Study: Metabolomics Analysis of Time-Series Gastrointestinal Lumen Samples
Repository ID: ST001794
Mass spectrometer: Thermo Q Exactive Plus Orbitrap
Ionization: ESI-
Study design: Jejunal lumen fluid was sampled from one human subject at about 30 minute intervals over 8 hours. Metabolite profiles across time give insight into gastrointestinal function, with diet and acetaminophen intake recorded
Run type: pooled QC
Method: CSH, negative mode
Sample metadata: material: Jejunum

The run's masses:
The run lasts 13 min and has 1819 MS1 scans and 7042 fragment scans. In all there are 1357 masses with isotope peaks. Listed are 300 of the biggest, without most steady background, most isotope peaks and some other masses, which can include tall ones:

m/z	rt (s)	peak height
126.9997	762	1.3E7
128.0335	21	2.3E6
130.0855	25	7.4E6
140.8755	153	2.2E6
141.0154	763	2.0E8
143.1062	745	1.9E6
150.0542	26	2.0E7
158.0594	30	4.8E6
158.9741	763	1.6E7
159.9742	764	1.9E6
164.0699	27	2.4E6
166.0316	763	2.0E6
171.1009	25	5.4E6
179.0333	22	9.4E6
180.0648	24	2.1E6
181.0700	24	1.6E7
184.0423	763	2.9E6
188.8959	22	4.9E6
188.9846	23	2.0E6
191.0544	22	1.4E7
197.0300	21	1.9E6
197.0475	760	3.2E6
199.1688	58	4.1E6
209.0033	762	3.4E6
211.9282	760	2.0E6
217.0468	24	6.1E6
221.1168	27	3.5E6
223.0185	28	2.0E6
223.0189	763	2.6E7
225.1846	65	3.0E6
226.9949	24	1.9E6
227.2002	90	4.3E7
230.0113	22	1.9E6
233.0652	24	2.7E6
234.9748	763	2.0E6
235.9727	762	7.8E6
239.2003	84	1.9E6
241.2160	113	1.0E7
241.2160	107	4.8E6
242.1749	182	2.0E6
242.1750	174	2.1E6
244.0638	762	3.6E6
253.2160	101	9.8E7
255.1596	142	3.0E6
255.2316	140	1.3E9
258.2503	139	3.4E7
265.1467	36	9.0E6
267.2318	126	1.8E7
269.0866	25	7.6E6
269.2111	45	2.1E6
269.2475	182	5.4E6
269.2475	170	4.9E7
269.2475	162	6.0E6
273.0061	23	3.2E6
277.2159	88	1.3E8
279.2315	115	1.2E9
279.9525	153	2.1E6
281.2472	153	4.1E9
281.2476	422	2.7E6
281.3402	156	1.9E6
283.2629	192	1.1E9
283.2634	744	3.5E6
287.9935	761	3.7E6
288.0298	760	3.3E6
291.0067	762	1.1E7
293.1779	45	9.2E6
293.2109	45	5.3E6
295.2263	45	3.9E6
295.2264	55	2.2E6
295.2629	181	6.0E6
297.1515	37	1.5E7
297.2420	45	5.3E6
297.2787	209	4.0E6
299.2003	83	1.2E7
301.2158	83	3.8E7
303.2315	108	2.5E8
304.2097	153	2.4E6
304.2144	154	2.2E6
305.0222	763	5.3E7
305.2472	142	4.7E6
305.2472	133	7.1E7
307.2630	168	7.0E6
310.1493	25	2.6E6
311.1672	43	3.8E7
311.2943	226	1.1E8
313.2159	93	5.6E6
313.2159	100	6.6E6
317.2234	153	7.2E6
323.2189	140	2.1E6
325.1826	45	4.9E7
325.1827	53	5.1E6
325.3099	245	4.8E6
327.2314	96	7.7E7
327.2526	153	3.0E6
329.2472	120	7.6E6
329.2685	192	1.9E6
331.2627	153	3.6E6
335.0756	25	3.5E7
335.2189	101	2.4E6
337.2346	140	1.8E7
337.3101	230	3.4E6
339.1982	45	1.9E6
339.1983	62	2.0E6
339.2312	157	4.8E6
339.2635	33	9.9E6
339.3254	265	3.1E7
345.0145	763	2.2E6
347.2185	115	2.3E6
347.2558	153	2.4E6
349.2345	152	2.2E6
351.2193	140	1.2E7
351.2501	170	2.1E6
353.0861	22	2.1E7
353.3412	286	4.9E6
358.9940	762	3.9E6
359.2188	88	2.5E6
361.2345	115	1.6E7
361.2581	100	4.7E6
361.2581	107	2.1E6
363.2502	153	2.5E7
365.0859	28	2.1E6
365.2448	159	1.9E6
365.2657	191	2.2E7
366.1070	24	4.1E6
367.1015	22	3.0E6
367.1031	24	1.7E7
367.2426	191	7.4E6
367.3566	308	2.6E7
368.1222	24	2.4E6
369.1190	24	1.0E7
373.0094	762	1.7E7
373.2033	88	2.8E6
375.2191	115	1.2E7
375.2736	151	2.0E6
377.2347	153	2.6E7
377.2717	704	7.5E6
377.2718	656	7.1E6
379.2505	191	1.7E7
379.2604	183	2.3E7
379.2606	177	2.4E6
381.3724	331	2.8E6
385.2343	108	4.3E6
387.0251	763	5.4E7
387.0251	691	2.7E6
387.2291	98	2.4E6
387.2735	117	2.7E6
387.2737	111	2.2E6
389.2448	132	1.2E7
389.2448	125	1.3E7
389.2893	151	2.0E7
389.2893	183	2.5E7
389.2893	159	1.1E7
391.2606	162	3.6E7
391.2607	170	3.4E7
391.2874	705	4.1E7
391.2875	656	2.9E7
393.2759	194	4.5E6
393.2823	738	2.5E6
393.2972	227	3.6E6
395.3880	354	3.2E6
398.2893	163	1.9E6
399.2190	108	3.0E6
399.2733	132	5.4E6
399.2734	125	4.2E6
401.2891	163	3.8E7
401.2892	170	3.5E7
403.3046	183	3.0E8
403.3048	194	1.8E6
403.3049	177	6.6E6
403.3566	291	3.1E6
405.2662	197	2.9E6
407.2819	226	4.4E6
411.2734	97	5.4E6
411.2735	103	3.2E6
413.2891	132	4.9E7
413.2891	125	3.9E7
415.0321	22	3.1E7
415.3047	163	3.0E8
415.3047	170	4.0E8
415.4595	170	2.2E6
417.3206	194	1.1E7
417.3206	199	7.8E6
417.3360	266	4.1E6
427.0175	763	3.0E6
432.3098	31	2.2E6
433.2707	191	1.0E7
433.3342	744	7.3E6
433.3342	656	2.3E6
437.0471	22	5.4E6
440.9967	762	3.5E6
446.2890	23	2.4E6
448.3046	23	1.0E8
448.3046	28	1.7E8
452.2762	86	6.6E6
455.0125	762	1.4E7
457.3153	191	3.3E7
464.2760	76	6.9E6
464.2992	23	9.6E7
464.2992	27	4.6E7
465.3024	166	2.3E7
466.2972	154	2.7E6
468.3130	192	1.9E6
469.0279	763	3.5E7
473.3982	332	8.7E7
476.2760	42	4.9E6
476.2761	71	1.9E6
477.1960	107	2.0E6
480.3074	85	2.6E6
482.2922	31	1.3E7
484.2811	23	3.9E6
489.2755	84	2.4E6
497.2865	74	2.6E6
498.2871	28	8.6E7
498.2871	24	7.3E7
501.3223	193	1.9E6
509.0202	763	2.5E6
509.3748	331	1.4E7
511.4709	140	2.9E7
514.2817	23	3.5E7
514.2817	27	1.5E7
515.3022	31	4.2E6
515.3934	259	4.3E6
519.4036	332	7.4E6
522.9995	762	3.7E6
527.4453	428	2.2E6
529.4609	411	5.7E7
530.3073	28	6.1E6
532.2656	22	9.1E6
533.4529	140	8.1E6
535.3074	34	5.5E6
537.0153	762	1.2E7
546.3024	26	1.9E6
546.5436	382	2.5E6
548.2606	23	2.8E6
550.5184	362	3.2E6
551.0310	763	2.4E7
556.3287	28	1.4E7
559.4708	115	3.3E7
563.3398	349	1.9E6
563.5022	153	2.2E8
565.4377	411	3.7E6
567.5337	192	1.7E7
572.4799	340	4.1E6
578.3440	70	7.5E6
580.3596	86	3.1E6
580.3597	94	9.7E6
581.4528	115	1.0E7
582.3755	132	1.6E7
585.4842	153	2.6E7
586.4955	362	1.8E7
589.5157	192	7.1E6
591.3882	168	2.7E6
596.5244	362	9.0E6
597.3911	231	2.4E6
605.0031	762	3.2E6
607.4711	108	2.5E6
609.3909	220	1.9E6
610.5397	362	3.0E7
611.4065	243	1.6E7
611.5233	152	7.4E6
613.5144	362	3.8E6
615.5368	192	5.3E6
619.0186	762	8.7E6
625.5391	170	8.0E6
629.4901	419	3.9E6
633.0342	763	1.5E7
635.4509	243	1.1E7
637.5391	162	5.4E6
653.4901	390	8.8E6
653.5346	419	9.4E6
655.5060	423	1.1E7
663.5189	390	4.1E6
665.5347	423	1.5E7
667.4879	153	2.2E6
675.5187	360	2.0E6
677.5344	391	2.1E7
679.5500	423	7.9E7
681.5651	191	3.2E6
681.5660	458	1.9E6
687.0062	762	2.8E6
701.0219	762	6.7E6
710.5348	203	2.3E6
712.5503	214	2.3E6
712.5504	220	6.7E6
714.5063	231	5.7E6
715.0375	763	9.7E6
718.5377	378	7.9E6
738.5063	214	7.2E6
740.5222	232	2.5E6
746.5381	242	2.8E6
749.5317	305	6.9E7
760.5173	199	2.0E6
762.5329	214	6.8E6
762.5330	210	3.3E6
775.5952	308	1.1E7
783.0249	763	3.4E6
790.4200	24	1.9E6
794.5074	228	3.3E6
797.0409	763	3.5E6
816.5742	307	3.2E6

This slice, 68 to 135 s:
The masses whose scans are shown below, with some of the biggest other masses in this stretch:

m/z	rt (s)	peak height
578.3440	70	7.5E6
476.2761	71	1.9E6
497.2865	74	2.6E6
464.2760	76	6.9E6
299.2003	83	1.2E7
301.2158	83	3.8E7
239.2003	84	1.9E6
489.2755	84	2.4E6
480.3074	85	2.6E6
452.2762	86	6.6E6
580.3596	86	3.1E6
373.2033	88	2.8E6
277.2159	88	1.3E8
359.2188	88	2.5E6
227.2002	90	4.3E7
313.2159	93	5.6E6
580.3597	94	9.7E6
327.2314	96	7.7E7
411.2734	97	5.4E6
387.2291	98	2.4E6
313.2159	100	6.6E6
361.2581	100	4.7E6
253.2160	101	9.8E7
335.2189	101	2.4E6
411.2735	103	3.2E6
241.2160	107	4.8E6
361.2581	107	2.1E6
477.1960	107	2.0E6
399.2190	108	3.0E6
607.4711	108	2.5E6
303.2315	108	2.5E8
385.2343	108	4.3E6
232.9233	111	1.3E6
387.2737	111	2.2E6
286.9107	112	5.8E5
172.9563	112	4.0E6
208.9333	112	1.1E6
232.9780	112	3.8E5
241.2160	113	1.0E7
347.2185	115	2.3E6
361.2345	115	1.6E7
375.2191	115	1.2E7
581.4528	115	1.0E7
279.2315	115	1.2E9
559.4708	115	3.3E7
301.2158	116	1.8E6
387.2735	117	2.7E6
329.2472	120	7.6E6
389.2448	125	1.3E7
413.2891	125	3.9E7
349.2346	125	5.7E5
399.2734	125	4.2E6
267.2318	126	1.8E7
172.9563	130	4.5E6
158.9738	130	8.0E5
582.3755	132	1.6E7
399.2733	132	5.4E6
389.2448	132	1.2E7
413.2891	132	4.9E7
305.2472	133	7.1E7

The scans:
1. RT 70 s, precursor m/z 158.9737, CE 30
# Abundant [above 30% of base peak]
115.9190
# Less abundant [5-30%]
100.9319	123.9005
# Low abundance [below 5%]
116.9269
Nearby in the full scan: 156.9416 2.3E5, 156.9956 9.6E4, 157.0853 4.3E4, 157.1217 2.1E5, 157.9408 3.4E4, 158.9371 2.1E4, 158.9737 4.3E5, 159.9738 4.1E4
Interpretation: Likely inorganic or metal-containing ion.

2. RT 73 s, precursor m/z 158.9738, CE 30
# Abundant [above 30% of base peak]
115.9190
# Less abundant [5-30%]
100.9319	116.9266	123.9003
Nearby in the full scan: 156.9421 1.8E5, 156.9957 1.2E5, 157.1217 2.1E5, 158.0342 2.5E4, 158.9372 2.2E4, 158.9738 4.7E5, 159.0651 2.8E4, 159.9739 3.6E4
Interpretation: Likely inorganic or metal-containing ion.

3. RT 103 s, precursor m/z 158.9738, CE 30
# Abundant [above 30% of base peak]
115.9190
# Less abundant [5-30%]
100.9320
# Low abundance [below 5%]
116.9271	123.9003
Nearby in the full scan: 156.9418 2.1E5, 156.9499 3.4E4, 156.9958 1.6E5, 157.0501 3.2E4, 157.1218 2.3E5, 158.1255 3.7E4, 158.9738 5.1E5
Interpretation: Likely inorganic or metal-containing ion.

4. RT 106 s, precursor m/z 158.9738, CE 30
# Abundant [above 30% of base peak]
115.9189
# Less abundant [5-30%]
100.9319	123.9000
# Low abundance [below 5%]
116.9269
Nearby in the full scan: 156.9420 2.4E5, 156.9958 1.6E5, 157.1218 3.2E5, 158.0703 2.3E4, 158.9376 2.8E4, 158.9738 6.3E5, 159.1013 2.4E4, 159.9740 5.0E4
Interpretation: Likely inorganic or metal-containing ion.

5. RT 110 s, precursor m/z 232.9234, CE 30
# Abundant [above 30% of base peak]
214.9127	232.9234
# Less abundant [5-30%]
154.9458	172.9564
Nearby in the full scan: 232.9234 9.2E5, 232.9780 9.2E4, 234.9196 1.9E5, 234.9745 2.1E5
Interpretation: Likely inorganic or metal-containing ion.

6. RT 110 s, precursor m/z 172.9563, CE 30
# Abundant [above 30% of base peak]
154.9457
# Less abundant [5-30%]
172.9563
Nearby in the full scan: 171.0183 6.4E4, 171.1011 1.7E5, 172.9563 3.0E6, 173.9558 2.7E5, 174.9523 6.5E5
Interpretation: The ion is C7H3Cl2O-. May be an in-source fragment.

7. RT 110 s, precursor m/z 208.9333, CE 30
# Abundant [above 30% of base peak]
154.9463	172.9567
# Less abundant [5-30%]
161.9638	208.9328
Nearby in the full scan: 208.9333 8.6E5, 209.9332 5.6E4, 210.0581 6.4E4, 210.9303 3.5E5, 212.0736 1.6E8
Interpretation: The ion is C7H4Cl3O-. This scan alone may not settle the call.

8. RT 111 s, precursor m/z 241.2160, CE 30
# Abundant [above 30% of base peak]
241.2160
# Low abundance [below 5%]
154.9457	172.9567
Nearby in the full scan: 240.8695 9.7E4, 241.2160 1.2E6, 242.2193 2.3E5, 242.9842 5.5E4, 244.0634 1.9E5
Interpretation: Best ion formula, uncertain: C15H29O2-. This scan alone may not settle the call.

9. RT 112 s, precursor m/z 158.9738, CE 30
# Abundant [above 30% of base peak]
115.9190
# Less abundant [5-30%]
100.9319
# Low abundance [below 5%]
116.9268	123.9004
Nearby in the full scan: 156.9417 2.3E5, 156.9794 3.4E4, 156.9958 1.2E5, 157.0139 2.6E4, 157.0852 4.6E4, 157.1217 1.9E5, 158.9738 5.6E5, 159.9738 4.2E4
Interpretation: Likely inorganic or metal-containing ion.

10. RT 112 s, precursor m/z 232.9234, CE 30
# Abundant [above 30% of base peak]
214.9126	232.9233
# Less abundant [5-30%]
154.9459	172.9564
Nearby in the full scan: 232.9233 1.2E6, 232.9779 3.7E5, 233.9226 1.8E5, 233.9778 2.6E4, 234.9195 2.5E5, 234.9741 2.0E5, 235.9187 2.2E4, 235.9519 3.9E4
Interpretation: Likely inorganic or metal-containing ion.

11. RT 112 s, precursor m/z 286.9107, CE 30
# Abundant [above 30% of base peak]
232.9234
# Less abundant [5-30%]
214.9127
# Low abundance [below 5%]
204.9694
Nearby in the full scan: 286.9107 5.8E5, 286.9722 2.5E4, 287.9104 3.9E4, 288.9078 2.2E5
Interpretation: Ranked ion formulas (unconfirmed): C10H5BrClO3- 0.56. Top candidate: [M-H]- of C10H6BrClO3.

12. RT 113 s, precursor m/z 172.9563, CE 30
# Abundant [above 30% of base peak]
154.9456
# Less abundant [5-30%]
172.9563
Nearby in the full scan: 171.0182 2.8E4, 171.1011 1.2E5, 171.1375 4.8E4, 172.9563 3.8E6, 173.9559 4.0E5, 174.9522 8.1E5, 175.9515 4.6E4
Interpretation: The ion is C7H3Cl2O-. May be an in-source fragment.

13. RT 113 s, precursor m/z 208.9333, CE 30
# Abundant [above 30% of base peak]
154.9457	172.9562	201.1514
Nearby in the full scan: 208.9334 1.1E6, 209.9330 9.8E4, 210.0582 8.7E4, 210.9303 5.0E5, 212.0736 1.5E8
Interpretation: Best ion formula, uncertain: C7H4Cl3O-. This scan alone may not settle the call.
Annotated peaks:
172.9562 = C7H3Cl2O-

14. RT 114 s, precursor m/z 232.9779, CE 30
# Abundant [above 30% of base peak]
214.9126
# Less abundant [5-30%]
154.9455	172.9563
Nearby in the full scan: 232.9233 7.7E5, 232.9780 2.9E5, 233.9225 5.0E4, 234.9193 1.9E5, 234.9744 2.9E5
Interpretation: Likely inorganic or metal-containing ion. The spectrum may be mixed.

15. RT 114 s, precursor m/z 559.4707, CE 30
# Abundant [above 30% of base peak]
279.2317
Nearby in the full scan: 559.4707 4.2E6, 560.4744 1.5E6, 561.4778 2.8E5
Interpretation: The ion is C36H63O4-.
Annotated peaks:
279.2317 = C18H31O2-

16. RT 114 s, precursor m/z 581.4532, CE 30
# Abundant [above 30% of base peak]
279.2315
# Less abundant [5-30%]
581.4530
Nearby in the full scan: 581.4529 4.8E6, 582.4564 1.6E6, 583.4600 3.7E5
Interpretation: The ion is C36H62NaO4-. This ion alone may not settle the call.
Annotated peaks:
279.2315 = C18H31O2-
581.4530 = C36H62NaO4- (precursor)

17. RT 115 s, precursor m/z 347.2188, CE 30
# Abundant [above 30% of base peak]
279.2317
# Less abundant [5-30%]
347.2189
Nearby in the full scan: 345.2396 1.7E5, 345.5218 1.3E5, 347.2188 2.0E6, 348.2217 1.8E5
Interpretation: Best ion formula, uncertain: C19H32NaO4-. This ion alone may not settle the call.
Annotated peaks:
279.2317 = C18H31O2-
347.2189 = C19H32NaO4- (precursor)

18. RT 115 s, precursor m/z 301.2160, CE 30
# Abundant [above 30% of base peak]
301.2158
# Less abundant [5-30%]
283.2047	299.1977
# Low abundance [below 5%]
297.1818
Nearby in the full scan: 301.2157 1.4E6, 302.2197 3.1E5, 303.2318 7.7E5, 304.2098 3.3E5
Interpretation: Best ion formula, uncertain: C20H29O2-. This scan alone may not settle the call.

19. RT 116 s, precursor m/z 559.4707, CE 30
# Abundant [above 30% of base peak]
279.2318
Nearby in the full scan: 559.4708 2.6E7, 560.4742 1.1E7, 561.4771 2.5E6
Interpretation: The ion is C36H63O4-. This scan alone may not settle the call.
Annotated peaks:
279.2318 = C18H31O2-

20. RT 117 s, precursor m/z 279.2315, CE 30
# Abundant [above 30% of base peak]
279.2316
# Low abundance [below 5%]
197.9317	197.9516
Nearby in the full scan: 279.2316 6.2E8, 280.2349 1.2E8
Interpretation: Best ion formula, uncertain: C18H31O2-. This ion alone may not settle the call.

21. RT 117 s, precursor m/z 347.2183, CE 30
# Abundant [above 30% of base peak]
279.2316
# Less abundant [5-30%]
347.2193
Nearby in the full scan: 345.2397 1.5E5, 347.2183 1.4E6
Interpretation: Appears at about the same time as scan 20, and together they fit one molecule, C18H32O2, as [M-H]- there and [M-H+HCOONa]- here. So this ion is probably C19H32NaO4-.
Annotated peaks:
279.2316 = C18H31O2-
347.2193 = C19H32NaO4- (precursor)

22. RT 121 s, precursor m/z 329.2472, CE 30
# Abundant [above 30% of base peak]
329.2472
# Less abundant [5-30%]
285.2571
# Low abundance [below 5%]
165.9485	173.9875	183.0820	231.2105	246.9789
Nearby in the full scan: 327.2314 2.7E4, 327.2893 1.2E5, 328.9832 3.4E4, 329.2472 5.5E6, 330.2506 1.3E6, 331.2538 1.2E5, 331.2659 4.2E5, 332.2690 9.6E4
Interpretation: Likely formula C22H34O2 ([M-H]-, ion C22H33O2-).
Annotated peaks:
231.2105 = C17H27-
285.2571 = C21H33-
329.2472 = C22H33O2- (precursor)

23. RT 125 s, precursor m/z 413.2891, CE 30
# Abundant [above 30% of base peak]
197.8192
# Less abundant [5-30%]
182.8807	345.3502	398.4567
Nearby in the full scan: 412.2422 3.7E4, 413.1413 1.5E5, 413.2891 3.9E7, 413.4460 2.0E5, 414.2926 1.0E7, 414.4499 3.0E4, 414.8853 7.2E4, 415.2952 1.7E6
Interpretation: Best ion formula, uncertain: C23H41O6-. Some main peaks are unassigned, so the spectrum may be mixed.

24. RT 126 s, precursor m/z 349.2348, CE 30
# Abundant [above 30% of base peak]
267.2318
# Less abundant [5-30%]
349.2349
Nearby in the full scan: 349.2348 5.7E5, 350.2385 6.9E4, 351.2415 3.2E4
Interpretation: Best ion formula, uncertain: C19H34NaO4-. This ion alone may not settle the call.
Annotated peaks:
267.2318 = C17H31O2-
349.2349 = C19H34NaO4- (precursor)

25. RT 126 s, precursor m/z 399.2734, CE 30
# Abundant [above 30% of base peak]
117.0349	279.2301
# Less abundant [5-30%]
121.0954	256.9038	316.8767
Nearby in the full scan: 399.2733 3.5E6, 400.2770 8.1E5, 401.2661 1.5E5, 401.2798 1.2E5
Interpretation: Comes out with scan 23, and together they fit one molecule, C21H38O4, as [M+CH3COO]- there and [M+HCOO]- here. Tentatively the lipid MG 18:2 (C21H38O4, [M+HCOO]-).
Annotated peaks:
279.2301 = C18H31O2-

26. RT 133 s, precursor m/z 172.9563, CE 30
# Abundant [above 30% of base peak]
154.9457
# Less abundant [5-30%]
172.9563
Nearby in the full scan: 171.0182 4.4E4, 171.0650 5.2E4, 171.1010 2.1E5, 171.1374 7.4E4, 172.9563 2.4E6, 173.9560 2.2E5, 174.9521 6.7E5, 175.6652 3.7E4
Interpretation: The ion is C7H3Cl2O-. May be an in-source fragment.

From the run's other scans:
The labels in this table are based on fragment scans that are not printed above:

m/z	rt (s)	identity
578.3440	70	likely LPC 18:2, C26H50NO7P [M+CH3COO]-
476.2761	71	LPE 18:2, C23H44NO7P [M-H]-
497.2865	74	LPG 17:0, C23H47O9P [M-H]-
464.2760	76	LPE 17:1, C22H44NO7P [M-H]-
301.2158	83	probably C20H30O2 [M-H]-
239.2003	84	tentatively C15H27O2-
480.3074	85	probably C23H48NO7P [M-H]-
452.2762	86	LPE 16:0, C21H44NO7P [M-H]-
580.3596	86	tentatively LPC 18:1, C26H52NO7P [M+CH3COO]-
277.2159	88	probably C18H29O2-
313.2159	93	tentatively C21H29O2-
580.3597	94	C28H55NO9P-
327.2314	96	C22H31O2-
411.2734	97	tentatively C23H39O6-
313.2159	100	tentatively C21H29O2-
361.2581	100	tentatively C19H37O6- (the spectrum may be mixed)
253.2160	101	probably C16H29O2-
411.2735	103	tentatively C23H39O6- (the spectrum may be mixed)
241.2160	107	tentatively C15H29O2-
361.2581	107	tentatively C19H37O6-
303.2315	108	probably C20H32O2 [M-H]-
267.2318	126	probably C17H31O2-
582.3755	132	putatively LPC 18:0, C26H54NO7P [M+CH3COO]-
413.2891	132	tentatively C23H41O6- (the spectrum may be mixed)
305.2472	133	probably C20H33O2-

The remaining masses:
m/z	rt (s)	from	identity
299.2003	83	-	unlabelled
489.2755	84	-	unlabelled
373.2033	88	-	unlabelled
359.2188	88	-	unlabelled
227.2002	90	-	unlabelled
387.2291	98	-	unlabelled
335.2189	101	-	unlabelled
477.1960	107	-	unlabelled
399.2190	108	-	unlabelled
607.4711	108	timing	probably [2M-H]- of the molecule that gives 303.2315 (C20H32O2)
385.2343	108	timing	probably [M-H+CH3COONa]- of the molecule that gives 303.2315 (C20H32O2)
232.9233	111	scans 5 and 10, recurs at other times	probably an inorganic or metal-containing ion (perhaps background, or a peak's tail)
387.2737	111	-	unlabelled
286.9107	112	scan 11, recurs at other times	unlabelled (perhaps background, or a peak's tail)
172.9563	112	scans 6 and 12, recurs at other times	probably C7H3Cl2O- (perhaps background, or a peak's tail)
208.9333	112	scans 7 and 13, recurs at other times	probably C7H4Cl3O- (perhaps background, or a peak's tail)
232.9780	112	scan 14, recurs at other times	probably an inorganic or metal-containing ion (perhaps background, or a peak's tail)
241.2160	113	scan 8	tentatively C15H29O2-
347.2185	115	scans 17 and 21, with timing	probably [M-H+HCOONa]- of the molecule that gives 279.2315 (tentatively C18H32O2)
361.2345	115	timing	probably [M-H+CH3COONa]- of the molecule that gives 279.2315 (tentatively C18H32O2)
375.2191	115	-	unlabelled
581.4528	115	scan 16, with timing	probably [2M+Na-2H]- of the molecule that gives 279.2315 (tentatively C18H32O2)
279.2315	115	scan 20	tentatively C18H31O2-, which with 347.2185, 361.2345, 559.4708 and 581.4528 fits [M-H]- of C18H32O2
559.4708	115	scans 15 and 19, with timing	probably [2M-H]- of the molecule that gives 279.2315 (tentatively C18H32O2)
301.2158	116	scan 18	tentatively C20H29O2-
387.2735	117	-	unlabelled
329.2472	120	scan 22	probably C22H34O2 [M-H]-
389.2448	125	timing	probably [M+Cl]- of the molecule that gives 399.2734 (tentatively MG 18:2)
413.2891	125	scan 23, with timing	probably [M+CH3COO]- of the molecule that gives 399.2734 (tentatively MG 18:2)
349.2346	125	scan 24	tentatively C19H34NaO4-
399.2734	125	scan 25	tentatively MG 18:2, C21H38O4 [M+HCOO]-
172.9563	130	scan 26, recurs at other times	probably C7H3Cl2O- (perhaps background, or a peak's tail)
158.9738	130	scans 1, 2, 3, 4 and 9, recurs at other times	probably an inorganic or metal-containing ion (perhaps background, or a peak's tail)
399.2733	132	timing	probably [M+HCOO]- of the molecule that gives 413.2891 (tentatively C21H38O4)
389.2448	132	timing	probably [M+Cl]- of the molecule that gives 413.2891 (tentatively C21H38O4)

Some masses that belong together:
- At 108 s, 3 masses probably come from one molecule, C20H32O2: 303.2315 [M-H]-, 385.2343 [M-H+CH3COONa]- and 607.4711 [2M-H]-.
- At 115 s, 5 masses probably come from one molecule, C18H32O2: 279.2315 [M-H]-, 347.2185 [M-H+HCOONa]-, 361.2345 [M-H+CH3COONa]-, 559.4708 [2M-H]- and 581.4528 [2M+Na-2H]-.
- At 125 s, 3 masses probably come from one molecule, tentatively MG 18:2 (C21H38O4): 399.2734 [M+HCOO]-, 413.2891 [M+CH3COO]- and 389.2448 [M+Cl]-.
- At 132 s, 3 masses probably come from one molecule, C21H38O4: 413.2891 [M+CH3COO]-, 399.2733 [M+HCOO]- and 389.2448 [M+Cl]-.